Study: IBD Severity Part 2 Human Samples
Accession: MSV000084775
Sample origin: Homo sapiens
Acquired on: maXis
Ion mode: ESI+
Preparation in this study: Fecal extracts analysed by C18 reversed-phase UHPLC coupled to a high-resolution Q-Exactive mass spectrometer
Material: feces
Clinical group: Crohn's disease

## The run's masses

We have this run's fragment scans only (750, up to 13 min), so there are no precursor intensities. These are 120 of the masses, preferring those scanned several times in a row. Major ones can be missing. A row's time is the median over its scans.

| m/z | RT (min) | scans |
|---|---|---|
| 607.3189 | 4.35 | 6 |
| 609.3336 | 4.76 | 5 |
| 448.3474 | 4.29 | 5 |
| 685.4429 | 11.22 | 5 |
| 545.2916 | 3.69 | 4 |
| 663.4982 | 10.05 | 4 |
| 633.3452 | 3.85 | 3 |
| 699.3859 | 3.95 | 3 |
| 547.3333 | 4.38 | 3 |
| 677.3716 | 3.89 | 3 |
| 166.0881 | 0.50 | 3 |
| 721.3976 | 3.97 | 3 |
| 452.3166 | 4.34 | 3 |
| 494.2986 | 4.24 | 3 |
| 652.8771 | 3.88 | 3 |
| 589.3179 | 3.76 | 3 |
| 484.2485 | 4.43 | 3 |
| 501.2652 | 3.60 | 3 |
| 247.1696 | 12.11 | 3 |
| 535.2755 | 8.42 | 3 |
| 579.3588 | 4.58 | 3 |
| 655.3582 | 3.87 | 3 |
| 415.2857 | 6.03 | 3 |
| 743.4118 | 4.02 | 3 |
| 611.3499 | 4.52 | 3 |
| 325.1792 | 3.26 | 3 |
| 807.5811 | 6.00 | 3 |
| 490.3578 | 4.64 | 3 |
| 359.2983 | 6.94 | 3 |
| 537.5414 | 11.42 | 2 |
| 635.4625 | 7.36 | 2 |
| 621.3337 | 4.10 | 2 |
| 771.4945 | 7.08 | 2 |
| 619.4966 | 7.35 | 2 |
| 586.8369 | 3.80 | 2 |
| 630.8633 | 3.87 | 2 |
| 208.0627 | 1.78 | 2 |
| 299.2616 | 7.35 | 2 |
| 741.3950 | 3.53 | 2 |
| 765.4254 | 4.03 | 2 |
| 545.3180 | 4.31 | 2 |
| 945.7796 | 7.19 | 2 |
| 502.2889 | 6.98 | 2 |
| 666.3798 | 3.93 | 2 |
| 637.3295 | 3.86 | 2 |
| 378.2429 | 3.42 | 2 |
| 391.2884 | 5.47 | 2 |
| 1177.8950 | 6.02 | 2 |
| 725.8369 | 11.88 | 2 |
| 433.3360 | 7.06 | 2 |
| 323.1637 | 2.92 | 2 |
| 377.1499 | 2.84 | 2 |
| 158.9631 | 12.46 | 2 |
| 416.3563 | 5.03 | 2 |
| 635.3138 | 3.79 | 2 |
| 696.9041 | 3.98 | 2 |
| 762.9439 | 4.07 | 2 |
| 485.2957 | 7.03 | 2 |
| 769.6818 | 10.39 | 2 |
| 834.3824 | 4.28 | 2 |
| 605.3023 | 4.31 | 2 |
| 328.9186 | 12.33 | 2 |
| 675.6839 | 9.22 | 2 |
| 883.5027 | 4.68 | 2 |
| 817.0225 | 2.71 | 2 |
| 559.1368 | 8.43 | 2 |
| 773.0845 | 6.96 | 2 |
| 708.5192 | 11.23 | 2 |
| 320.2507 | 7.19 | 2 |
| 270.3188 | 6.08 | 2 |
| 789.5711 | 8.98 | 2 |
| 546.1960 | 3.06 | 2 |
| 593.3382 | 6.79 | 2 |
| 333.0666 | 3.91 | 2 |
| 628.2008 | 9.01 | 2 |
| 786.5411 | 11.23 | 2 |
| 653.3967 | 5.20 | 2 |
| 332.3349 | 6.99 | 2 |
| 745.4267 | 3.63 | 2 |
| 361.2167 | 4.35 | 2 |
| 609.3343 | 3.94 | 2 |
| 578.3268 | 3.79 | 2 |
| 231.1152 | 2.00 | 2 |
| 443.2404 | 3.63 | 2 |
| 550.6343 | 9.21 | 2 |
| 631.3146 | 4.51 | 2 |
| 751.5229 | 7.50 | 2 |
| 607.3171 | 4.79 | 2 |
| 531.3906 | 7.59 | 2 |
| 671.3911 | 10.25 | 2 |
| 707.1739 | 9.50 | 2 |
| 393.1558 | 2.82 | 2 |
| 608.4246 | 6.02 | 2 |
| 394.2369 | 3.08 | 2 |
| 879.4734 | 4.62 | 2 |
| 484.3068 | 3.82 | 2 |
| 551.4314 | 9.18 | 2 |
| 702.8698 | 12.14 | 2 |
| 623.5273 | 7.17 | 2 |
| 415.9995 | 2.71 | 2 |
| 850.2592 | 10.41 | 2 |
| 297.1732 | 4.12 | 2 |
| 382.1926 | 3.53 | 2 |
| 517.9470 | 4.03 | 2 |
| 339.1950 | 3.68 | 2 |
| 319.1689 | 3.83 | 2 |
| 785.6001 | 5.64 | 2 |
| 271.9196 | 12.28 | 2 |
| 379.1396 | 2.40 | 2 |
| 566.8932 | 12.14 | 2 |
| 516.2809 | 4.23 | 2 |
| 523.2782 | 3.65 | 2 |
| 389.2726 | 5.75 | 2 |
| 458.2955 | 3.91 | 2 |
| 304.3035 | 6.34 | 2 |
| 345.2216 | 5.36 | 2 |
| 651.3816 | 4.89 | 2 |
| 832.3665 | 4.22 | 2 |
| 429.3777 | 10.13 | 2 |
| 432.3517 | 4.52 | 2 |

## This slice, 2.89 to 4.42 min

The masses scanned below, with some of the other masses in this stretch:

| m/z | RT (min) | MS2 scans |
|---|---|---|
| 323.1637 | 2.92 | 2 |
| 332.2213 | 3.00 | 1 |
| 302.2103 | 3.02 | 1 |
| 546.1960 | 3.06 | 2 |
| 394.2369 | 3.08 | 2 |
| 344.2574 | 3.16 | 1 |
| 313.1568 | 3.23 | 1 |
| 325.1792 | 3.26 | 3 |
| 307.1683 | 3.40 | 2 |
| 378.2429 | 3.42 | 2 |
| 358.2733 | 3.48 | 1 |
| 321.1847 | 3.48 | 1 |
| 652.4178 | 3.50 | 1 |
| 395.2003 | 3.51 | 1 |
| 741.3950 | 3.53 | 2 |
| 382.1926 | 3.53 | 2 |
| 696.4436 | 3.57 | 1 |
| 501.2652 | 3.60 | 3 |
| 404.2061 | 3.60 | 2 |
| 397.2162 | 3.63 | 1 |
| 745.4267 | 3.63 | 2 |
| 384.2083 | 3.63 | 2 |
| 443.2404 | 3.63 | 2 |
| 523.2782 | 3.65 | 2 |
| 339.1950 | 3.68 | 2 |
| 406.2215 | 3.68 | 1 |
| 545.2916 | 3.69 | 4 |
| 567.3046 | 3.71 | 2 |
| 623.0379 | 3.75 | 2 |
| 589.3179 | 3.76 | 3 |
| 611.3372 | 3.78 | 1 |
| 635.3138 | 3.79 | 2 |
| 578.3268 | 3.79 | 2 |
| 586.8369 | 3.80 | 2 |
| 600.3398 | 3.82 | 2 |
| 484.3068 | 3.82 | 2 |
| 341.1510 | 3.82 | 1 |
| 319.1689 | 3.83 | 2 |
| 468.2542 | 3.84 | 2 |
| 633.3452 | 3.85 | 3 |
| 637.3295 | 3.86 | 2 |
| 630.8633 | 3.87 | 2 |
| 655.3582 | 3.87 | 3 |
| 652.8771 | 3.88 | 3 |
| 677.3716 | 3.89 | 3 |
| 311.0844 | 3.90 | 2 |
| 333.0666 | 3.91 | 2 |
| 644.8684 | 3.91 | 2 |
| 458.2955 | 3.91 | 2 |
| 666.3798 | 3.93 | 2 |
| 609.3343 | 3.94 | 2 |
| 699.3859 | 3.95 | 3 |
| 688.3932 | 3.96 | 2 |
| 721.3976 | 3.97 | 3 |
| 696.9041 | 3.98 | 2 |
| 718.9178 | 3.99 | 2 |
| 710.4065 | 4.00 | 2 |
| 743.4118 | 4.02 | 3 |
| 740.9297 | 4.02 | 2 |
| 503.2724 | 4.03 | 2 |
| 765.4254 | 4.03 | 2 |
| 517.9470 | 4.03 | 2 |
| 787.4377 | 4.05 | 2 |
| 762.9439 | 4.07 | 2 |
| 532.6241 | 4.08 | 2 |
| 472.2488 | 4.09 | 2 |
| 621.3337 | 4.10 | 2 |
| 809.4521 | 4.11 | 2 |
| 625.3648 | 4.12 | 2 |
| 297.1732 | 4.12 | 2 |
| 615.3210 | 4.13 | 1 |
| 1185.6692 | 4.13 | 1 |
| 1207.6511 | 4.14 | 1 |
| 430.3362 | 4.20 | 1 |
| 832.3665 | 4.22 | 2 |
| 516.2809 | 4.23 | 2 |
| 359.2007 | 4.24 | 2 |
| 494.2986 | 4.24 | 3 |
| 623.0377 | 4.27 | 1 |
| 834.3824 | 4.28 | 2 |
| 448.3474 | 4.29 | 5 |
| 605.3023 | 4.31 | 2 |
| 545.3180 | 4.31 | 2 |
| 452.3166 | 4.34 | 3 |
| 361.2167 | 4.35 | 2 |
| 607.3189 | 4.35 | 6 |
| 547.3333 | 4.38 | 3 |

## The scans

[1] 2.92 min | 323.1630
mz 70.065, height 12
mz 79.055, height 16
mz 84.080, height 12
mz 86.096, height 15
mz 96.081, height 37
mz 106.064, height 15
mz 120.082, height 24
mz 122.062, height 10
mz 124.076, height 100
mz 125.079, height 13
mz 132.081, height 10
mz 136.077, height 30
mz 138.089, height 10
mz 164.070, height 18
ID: Ion formula C16H23N2O5+; adduct and structure open. This scan alone may not settle the call. Estimated probability 0.94.

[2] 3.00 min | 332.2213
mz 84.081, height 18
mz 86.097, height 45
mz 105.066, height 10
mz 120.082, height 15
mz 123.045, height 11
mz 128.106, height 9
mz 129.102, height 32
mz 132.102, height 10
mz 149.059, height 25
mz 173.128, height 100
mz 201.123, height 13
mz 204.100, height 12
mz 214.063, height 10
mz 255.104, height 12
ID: C15H30N3O5+; most likely C15H29N3O5 as [M+H]+. No structure assigned. Estimated probability 0.85. Likely class: Carboxylic acids and derivatives. This scan alone may not settle the call.
Chance of each structure for C15H29N3O5 [M+H]+:
- Ser-Ile-Ile, CCC(C)C(NC(=O)C(NC(=O)C(N)CO)C(C)CC)C(=O)O, p=0.13
- Ser-Ile-Leu, CCC(C)C(NC(=O)C(N)CO)C(=O)NC(CC(C)C)C(=O)O, p=0.08
- Ser-Leu-Leu, CC(C)CC(NC(=O)C(CC(C)C)NC(=O)C(N)CO)C(=O)O, p=0.03
- Ser-Leu-Ile, CCC(C)C(NC(=O)C(CC(C)C)NC(=O)C(N)CO)C(=O)O, p=0.03
- none of these, p=0.73

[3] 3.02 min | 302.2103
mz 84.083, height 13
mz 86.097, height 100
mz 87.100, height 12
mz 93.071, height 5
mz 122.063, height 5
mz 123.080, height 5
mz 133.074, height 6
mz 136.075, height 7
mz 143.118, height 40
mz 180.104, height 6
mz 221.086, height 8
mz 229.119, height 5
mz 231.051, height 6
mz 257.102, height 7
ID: C14H28N3O4+; most likely C14H27N3O4 as [M+H]+. No structure assigned. This scan alone may not settle the call. Estimated probability 0.87.

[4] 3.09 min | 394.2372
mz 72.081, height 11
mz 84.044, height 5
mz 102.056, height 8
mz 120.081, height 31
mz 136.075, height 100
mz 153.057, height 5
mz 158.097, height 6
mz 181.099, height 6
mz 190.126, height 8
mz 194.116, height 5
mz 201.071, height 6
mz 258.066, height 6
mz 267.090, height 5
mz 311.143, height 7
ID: C20H32N3O5+; most likely C20H31N3O5 as [M+H]+. No structure assigned. This scan alone may not settle the call. Estimated probability 0.71.
Chance of each structure for C20H31N3O5 [M+H]+:
- Tyr-Val-Ile, CCC(C)C(NC(=O)C(NC(=O)C(N)Cc1ccc(O)cc1)C(C)C)C(=O)O, p=0.12
- Tyr-Val-Leu, CC(C)CC(NC(=O)C(NC(=O)C(N)Cc1ccc(O)cc1)C(C)C)C(=O)O, p=0.07
- Tyr-Ile-Val, CCC(C)C(NC(=O)C(N)Cc1ccc(O)cc1)C(=O)NC(C(=O)O)C(C)C, p=0.07
- Tyr-Leu-Val, CC(C)CC(NC(=O)C(N)Cc1ccc(O)cc1)C(=O)NC(C(=O)O)C(C)C, p=0.07
- Leu-Tyr-Val, CC(C)CC(N)C(=O)NC(Cc1ccc(O)cc1)C(=O)NC(C(=O)O)C(C)C, p=0.03
- none of these, p=0.64

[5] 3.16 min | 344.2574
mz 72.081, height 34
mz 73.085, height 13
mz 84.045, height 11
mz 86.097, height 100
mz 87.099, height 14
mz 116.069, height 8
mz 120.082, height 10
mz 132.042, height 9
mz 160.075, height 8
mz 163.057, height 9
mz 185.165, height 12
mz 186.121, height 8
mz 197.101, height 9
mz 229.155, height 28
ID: C17H34N3O4+; most likely C17H33N3O4 as [M+H]+. No structure assigned. This scan alone may not settle the call. Estimated probability 0.87.
Chance of each structure for C17H33N3O4 [M+H]+:
- Ile-Ile-Val, CCC(C)C(N)C(=O)NC(C(=O)NC(C(=O)O)C(C)C)C(C)CC, p=0.06
- Leu-Ile-Val, CCC(C)C(NC(=O)C(N)CC(C)C)C(=O)NC(C(=O)O)C(C)C, p=0.05
- Ile-Leu-Val, CCC(C)C(N)C(=O)NC(CC(C)C)C(=O)NC(C(=O)O)C(C)C, p=0.05
- Leu-Leu-Val, CC(C)CC(N)C(=O)NC(CC(C)C)C(=O)NC(C(=O)O)C(C)C, p=0.03
- none of these, p=0.81

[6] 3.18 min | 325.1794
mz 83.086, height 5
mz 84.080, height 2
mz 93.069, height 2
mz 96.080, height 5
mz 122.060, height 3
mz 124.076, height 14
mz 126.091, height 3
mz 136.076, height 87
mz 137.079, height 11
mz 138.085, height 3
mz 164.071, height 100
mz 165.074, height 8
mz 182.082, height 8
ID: Ion formula probably C16H25N2O5+. The call may need more than this one scan. Estimated probability 0.52.

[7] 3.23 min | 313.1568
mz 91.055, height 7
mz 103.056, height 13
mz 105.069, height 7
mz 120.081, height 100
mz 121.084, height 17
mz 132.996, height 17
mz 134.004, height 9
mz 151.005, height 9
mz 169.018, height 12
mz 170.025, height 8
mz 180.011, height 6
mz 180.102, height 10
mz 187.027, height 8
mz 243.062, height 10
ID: Assigned ions: 180.102 C10H14NO2+, 120.081 C8H10N+, 91.055 C7H7+. C18H21N2O3+; most likely C18H20N2O3 as [M+H]+. No structure assigned. Estimated probability 0.84.
Chance of each structure for C18H20N2O3 [M+H]+:
- Phe-Phe, NC(Cc1ccccc1)C(=O)NC(Cc1ccccc1)C(=O)O, p=0.28
- none of these, p=0.72

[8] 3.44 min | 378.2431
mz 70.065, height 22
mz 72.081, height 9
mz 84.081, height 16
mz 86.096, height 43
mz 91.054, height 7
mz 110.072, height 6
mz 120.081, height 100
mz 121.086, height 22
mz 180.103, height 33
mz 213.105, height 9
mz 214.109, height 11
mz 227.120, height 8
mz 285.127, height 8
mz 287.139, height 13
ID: C20H32N3O4+; most likely C20H31N3O4 as [M+H]+. No structure assigned. This scan alone may not settle the call. Estimated probability 0.89.
Chance of each structure for C20H31N3O4 [M+H]+:
- Val-Leu-Phe, CC(C)CC(NC(=O)C(N)C(C)C)C(=O)NC(Cc1ccccc1)C(=O)O, p=0.15
- Val-Ile-Phe, CCC(C)C(NC(=O)C(N)C(C)C)C(=O)NC(Cc1ccccc1)C(=O)O, p=0.06
- none of these, p=0.79

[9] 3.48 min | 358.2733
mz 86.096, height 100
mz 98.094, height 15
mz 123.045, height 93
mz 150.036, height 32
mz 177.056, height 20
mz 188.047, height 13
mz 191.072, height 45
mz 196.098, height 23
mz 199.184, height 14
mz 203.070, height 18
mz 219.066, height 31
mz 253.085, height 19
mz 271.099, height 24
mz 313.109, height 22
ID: Ion formula C18H36N3O4+; adduct and structure open. This scan alone may not settle the call.

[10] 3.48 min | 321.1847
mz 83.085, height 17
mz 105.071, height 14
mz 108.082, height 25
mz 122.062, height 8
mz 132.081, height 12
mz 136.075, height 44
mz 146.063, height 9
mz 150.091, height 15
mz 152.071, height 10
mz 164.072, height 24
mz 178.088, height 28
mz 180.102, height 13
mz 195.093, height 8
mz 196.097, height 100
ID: Ion formula probably C17H25N2O4+. The call may need more than this one scan. Estimated probability 0.53.

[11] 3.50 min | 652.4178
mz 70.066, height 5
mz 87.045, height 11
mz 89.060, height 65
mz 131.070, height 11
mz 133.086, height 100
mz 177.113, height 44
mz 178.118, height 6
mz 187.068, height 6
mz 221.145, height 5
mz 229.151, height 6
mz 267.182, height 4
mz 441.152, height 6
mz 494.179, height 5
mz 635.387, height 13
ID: Fragment formulas: 133.086 C6H13O3+, 89.060 C4H9O2+. Tentatively HO-PEG14-OH, OCCOCCOCCOCCOCCOCCOCCOCCOCCOCCOCCOCCOCCOCCO (C28H58O15, [M+NH4]+). Estimated probability 0.58.
Chance of each structure for C28H58O15 [M+NH4]+:
- HO-PEG14-OH, OCCOCCOCCOCCOCCOCCOCCOCCOCCOCCOCCOCCOCCOCCO, p=0.58
- none of these, p=0.42

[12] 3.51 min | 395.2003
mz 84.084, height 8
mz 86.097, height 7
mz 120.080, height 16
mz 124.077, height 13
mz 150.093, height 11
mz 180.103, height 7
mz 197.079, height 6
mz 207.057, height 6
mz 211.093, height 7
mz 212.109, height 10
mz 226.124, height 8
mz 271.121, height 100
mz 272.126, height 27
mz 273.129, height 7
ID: Ion formula probably C23H27N2O4+. This scan alone may not settle the call. Estimated probability 0.78.

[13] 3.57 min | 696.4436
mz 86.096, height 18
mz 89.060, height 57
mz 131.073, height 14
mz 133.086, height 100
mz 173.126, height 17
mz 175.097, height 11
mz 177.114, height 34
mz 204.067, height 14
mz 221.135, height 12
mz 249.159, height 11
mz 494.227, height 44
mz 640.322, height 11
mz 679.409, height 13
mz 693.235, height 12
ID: Fragments: 679.409 C30H63O16+, 221.135 C10H21O5+, 204.067 C11H10NO3+, 175.097 C8H15O4+, 133.086 C6H13O3+, 89.060 C4H9O2+. Ion formula probably C30H66NO16+. Estimated probability 0.76.

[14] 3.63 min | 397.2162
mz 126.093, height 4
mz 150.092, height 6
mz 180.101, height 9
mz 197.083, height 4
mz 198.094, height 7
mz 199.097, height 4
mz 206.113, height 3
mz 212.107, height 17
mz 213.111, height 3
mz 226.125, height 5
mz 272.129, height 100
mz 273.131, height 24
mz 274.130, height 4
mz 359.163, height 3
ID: Peaks explained: 272.129 C16H18NO3+, 212.107 C14H14NO+, 199.097 C10H15O4+, 180.101 C10H14NO2+, 150.092 C9H12NO+. Ion formula probably C23H29N2O4+. Estimated probability 0.69.

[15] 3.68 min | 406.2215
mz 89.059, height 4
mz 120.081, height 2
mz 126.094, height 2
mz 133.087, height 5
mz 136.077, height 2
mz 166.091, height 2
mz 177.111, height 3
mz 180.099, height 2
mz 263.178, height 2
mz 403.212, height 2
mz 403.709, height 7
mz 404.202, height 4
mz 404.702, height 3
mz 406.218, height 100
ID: Ion formula probably C22H32NO6+. The call may need more than this one scan.

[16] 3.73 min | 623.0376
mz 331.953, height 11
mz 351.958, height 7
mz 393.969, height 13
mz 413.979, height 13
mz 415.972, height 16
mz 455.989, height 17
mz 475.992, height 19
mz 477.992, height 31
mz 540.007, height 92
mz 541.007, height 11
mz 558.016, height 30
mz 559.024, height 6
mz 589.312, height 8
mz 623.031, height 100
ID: Reads as inorganic or metal-containing ion. This scan alone may not settle the call. Estimated probability 0.78.

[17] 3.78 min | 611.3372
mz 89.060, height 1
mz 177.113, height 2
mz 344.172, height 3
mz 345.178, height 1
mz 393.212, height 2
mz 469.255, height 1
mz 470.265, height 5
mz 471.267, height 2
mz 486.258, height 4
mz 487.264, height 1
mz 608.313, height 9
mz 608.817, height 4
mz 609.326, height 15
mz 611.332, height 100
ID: Ion formula probably C33H45N4O7+. What was isolated is the M+2 isotope of that ion. Estimated probability 0.56.

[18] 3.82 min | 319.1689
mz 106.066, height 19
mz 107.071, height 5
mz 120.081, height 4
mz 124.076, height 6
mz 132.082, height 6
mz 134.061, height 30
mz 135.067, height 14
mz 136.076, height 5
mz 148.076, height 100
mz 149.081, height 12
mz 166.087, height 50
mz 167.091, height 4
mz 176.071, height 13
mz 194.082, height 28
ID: Assigned product ions: 194.082 C10H12NO3+, 166.087 C9H12NO2+, 148.076 C9H10NO+, 134.061 C8H8NO+. C17H23N2O4+; most likely C17H22N2O4 as [M+H]+. No structure assigned. Estimated probability 0.88.

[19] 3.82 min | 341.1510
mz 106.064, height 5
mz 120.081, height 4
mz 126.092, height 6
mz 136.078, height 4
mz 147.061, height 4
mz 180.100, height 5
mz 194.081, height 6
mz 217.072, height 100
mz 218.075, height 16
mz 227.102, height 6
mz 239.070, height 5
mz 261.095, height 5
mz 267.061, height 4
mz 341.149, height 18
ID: Elutes with scan 18, and together they fit one molecule, C17H22N2O4, as [M+H]+ there and [M+Na]+ here. The ion is then C17H22N2NaO4+.

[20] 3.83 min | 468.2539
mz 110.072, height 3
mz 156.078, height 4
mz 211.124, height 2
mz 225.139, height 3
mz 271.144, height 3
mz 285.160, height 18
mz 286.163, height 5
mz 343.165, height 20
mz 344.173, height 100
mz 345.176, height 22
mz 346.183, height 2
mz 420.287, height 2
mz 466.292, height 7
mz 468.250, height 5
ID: Ion formula probably C26H34N3O5+. This scan alone may not settle the call. Estimated probability 0.67.

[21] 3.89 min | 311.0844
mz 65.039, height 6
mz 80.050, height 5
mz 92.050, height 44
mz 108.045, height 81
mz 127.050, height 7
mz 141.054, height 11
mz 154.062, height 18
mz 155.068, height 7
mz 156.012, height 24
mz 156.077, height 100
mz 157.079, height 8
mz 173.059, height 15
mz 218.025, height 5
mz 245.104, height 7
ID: Likely Sulfadimethoxine, COc1cc(NS(=O)(=O)c2ccc(N)cc2)nc(OC)n1 (C12H14N4O4S, [M+H]+). This scan alone may not settle the call. Estimated probability 0.70.
Chance of each structure for C12H14N4O4S [M+H]+:
- Sulfadimethoxine, COc1cc(NS(=O)(=O)c2ccc(N)cc2)nc(OC)n1, p=0.70
- Sulfadoxine, COc1ncnc(NS(=O)(=O)c2ccc(N)cc2)c1OC, p=0.07
- sulphamoprine, COc1cc(OC)nc(NS(=O)(=O)c2ccc(N)cc2)n1, p=0.05
- none of these, p=0.18

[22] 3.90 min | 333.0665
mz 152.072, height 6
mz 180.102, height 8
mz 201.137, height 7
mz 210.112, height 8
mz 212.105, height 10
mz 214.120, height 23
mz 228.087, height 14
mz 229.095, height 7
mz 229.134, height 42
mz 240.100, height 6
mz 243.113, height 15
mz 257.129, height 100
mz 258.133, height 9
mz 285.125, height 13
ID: Appears at about the same time as scan 21, and the two masses fit one molecule, C12H14N4O4S, as [M+H]+ there and [M+Na]+ here. So this ion is probably C12H14N4NaO4S+.

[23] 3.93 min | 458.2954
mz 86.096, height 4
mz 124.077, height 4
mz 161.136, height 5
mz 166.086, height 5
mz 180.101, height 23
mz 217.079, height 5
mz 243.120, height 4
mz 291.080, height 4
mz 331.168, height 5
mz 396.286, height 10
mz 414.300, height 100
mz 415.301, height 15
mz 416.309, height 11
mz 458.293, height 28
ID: Ion formula probably C27H40NO5+. This scan alone may not settle the call. Estimated probability 0.86.

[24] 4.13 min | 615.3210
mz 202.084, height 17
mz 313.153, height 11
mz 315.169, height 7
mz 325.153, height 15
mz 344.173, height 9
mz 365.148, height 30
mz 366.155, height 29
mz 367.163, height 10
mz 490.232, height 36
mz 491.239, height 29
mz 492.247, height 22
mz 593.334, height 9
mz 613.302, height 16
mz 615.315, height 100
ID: Tentatively Urobilinogen, CCC1=C(C)C(Cc2[nH]c(Cc3[nH]c(CC4NC(=O)C(C)=C4CC)c(C)c3CCC(=O)O)c(CCC(=O)O)c2C)NC1=O (C33H44N4O6, [M+Na]+). Estimated probability 0.61.
Chance of each structure for C33H44N4O6 [M+Na]+:
- Urobilinogen, CCC1=C(C)C(Cc2[nH]c(Cc3[nH]c(CC4NC(=O)C(C)=C4CC)c(C)c3CCC(=O)O)c(CCC(=O)O)c2C)NC1=O, p=0.61
- CCC1=C(C)C(Cc2[nH]c(Cc3[nH]c(CC4NC(=O)C(CC)=C4C)c(C)c3CCC(=O)O)c(CCC(=O)O)c2C)NC1=O, p=0.05
- none of these, p=0.34

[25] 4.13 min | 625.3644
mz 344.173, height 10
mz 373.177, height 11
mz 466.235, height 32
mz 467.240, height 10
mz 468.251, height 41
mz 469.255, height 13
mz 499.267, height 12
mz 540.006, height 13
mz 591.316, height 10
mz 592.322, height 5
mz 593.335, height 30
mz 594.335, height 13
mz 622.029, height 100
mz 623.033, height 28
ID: Ion formula C34H49N4O7+; adduct and structure open. This scan alone may not settle the call.

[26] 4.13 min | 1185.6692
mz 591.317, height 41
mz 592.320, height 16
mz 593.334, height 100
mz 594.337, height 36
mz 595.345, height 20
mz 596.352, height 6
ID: Comes out with scan 24, and together they fit one molecule, C33H44N4O6, as [M+Na]+ there and [2M+H]+ here. So this ion is probably C66H89N8O12+.

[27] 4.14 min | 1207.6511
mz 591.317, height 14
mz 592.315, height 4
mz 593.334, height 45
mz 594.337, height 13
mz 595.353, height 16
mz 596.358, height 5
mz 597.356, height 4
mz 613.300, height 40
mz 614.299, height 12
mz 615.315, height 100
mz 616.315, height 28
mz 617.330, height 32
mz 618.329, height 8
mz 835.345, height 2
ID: Appears at about the same time as scan 24, and the two masses fit one molecule, C33H44N4O6, as [M+Na]+ there and [2M+Na]+ here. The ion is then C66H88N8NaO12+.

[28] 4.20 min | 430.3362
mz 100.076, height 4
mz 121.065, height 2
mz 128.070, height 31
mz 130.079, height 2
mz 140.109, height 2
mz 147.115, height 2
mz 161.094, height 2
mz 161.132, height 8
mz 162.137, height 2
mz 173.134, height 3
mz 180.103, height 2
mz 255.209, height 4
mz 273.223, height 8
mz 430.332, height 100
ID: Ion formula C27H44NO3+; adduct and structure open. This scan alone may not settle the call. Estimated probability 0.95.

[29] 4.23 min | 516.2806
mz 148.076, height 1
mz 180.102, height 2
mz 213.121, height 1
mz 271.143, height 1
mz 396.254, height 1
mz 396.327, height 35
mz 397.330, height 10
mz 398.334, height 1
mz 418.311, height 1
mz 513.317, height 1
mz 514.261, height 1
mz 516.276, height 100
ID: Ion formula probably C27H43NNaO5S+.

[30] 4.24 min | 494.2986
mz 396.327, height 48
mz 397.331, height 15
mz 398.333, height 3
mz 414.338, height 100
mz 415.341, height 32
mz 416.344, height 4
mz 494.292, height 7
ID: Peaks explained: 414.338 C27H44NO2+, 396.327 C27H42NO+. C27H44NO5S+; most likely C27H43NO5S as [M+H]+. No structure assigned. Estimated probability 0.81.

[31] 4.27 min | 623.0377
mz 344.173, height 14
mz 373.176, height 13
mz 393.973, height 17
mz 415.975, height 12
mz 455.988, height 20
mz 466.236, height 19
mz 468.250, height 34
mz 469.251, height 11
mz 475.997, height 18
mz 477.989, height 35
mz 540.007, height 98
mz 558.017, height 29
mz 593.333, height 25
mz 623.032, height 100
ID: Reads as inorganic or metal-containing ion. This scan alone may not settle the call. Estimated probability 0.78.

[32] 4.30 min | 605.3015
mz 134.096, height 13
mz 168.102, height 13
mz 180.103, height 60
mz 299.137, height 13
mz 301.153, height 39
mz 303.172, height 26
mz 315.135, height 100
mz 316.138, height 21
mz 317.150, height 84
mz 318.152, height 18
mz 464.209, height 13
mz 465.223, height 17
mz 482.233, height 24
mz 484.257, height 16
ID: Ion formula probably C33H41N4O7+. The call may need more than this one scan. Estimated probability 0.61.

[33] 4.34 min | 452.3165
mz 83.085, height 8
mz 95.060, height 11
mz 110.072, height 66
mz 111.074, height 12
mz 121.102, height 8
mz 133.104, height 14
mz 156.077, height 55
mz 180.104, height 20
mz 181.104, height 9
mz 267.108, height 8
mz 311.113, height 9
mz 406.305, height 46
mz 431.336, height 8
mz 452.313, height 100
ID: C24H42N3O5+; most likely C24H41N3O5 as [M+H]+. No structure assigned. This scan alone may not settle the call. Estimated probability 0.86.
Chance of each structure for C24H41N3O5 [M+H]+:
- O=C(O)CCCCCCCCCCCCCCCCC(=O)NC(Cc1cnc[nH]1)C(=O)O (in silico), p=0.10
- O=C(CCCCCCCC1OC1CCCCCCCCO)NC(Cc1cnc[nH]1)C(=O)O (in silico), p=0.03
- none of these, p=0.87

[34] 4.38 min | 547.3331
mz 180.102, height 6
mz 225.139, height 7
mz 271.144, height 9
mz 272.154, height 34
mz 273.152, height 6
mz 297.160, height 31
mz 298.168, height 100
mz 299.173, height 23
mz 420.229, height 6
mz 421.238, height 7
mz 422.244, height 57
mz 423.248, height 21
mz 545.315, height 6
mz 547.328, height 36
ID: Ion formula probably C32H43N4O4+. This scan alone may not settle the call. Estimated probability 0.69.

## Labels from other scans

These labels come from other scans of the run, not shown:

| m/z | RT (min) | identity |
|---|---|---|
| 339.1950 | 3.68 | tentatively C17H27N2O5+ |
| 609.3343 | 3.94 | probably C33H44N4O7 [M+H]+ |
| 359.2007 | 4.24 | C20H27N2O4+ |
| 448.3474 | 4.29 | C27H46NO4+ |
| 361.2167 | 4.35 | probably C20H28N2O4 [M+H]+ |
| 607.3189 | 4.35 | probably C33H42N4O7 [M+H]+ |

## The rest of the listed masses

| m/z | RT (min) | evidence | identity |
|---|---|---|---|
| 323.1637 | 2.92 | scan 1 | probably C16H23N2O5+ |
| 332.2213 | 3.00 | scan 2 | probably C15H29N3O5 [M+H]+ |
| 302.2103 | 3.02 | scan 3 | probably C14H27N3O4 [M+H]+ |
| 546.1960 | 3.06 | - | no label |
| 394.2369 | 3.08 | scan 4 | probably C20H31N3O5 [M+H]+ |
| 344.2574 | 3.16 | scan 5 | probably C17H33N3O4 [M+H]+ |
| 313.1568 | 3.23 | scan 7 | probably C18H20N2O3 [M+H]+ |
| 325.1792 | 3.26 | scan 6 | tentatively C16H25N2O5+ |
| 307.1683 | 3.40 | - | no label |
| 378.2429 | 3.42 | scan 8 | probably C20H31N3O4 [M+H]+ |
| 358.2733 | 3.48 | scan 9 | probably C18H36N3O4+ |
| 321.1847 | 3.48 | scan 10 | tentatively C17H25N2O4+ |
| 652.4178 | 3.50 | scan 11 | tentatively HO-PEG14-OH, C28H58O15 [M+NH4]+, usually a lab contaminant |
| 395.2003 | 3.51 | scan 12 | tentatively C23H27N2O4+ |
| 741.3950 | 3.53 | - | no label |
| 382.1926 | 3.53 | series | likely a PEG-type polymer or detergent, one of a series with steps of C2H4O |
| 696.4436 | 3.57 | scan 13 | tentatively C30H66NO16+ |
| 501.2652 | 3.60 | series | likely a PEG-type polymer or detergent, one of a series with steps of C2H4O |
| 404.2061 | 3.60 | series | likely a PEG-type polymer or detergent, one of a series with steps of C2H4O |
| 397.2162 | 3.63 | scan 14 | tentatively C23H29N2O4+ |
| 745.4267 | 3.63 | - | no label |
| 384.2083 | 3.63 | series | likely a PEG-type polymer or detergent, one of a series with steps of C2H4O |
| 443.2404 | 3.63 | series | likely a PEG-type polymer or detergent, one of a series with steps of C2H4O |
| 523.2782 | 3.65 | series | likely a PEG-type polymer or detergent, one of a series with steps of C2H4O |
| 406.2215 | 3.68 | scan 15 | tentatively C22H32NO6+, in a PEG-type series, so probably a contaminant |
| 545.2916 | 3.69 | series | likely a PEG-type polymer or detergent, one of a series with steps of C2H4O |
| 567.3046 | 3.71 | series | likely a PEG-type polymer or detergent, one of a series with steps of C2H4O |
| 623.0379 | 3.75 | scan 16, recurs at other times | probably an inorganic or metal-containing ion (perhaps background, or a peak's tail) |
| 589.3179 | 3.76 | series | likely a PEG-type polymer or detergent, one of a series with steps of C2H4O |
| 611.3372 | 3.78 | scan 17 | perhaps an isotope peak of C33H45N4O7+ |
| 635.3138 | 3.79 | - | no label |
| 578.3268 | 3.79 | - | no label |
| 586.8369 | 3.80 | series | likely a PEG-type polymer or detergent, one of a series with steps of C2H4O |
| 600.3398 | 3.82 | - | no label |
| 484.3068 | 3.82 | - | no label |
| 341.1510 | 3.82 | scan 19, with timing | probably [M+Na]+ of the molecule that gives 319.1689 (C17H22N2O4) |
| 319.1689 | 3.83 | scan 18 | probably C17H22N2O4 [M+H]+ |
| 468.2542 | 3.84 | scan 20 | tentatively C26H34N3O5+ |
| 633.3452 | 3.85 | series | likely a PEG-type polymer or detergent, one of a series with steps of C2H4O |
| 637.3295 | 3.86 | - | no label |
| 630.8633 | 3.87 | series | likely a PEG-type polymer or detergent, one of a series with steps of C2H4O |
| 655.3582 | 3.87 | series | likely a PEG-type polymer or detergent, one of a series with steps of C2H4O |
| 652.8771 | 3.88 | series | likely a PEG-type polymer or detergent, one of a series with steps of C2H4O |
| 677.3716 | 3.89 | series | likely a PEG-type polymer or detergent, one of a series with steps of C2H4O |
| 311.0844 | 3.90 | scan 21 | likely Sulfadimethoxine, C12H14N4O4S [M+H]+, often an added standard |
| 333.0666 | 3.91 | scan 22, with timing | probably [M+Na]+ of the molecule that gives 311.0844 (likely Sulfadimethoxine), often an added standard |
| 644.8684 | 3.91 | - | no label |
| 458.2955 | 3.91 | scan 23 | tentatively C27H40NO5+ |
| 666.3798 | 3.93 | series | likely a PEG-type polymer or detergent, one of a series with steps of C2H4O |
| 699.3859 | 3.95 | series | likely a PEG-type polymer or detergent, one of a series with steps of C2H4O |
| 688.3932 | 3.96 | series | likely a PEG-type polymer or detergent, one of a series with steps of C2H4O |
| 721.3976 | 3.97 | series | likely a PEG-type polymer or detergent, one of a series with steps of C2H4O |
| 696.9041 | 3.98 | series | likely a PEG-type polymer or detergent, one of a series with steps of C2H4O |
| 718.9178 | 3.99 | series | likely a PEG-type polymer or detergent, one of a series with steps of C2H4O |
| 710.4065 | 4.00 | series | likely a PEG-type polymer or detergent, one of a series with steps of C2H4O |
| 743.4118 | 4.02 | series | likely a PEG-type polymer or detergent, one of a series with steps of C2H4O |
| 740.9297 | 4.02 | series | likely a PEG-type polymer or detergent, one of a series with steps of C2H4O |
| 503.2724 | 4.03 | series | likely a PEG-type polymer or detergent, one of a series with steps of C2H4O |
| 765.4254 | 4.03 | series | likely a PEG-type polymer or detergent, one of a series with steps of C2H4O |
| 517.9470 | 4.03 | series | likely a PEG-type polymer or detergent, one of a series with steps of C2H4O |
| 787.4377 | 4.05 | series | likely a PEG-type polymer or detergent, one of a series with steps of C2H4O |
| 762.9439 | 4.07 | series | likely a PEG-type polymer or detergent, one of a series with steps of C2H4O |
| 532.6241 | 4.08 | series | likely a PEG-type polymer or detergent, one of a series with steps of C2H4O |
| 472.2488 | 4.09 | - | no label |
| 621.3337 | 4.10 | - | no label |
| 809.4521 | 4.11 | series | likely a PEG-type polymer or detergent, one of a series with steps of C2H4O |
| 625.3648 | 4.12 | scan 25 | probably C34H49N4O7+ |
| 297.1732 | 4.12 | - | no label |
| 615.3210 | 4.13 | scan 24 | tentatively Urobilinogen, C33H44N4O6 [M+Na]+ |
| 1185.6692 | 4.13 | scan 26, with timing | probably [2M+H]+ of the molecule that gives 615.3210 (tentatively Urobilinogen) |
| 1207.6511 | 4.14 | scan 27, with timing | probably [2M+Na]+ of the molecule that gives 615.3210 (tentatively Urobilinogen) |
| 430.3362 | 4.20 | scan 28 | probably C27H44NO3+ |
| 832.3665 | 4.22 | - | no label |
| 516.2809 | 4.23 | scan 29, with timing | probably [M+Na]+ of the molecule that gives 494.2986 (C27H43NO5S) |
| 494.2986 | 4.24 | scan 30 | probably C27H43NO5S [M+H]+ |
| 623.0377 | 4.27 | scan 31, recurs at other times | probably an inorganic or metal-containing ion (perhaps background, or a peak's tail) |
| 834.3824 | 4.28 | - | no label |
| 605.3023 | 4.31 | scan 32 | tentatively C33H41N4O7+ |
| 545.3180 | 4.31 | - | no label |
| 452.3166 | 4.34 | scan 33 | probably C24H41N3O5 [M+H]+ |
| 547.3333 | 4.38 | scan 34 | tentatively C32H43N4O4+ |

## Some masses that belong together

- At 3.83 min, 2 masses probably come from one molecule, C17H22N2O4: 319.1689 [M+H]+ and 341.1510 [M+Na]+.
- At 3.90 min, 2 masses probably come from one molecule, likely Sulfadimethoxine (C12H14N4O4S), often an added standard: 311.0844 [M+H]+ and 333.0666 [M+Na]+.
- At 4.13 min, 3 masses probably come from one molecule, tentatively Urobilinogen (C33H44N4O6): 615.3210 [M+Na]+, 1185.6692 [2M+H]+ and 1207.6511 [2M+Na]+.
- At 4.24 min, 2 masses probably come from one molecule, C27H43NO5S: 494.2986 [M+H]+ and 516.2809 [M+Na]+.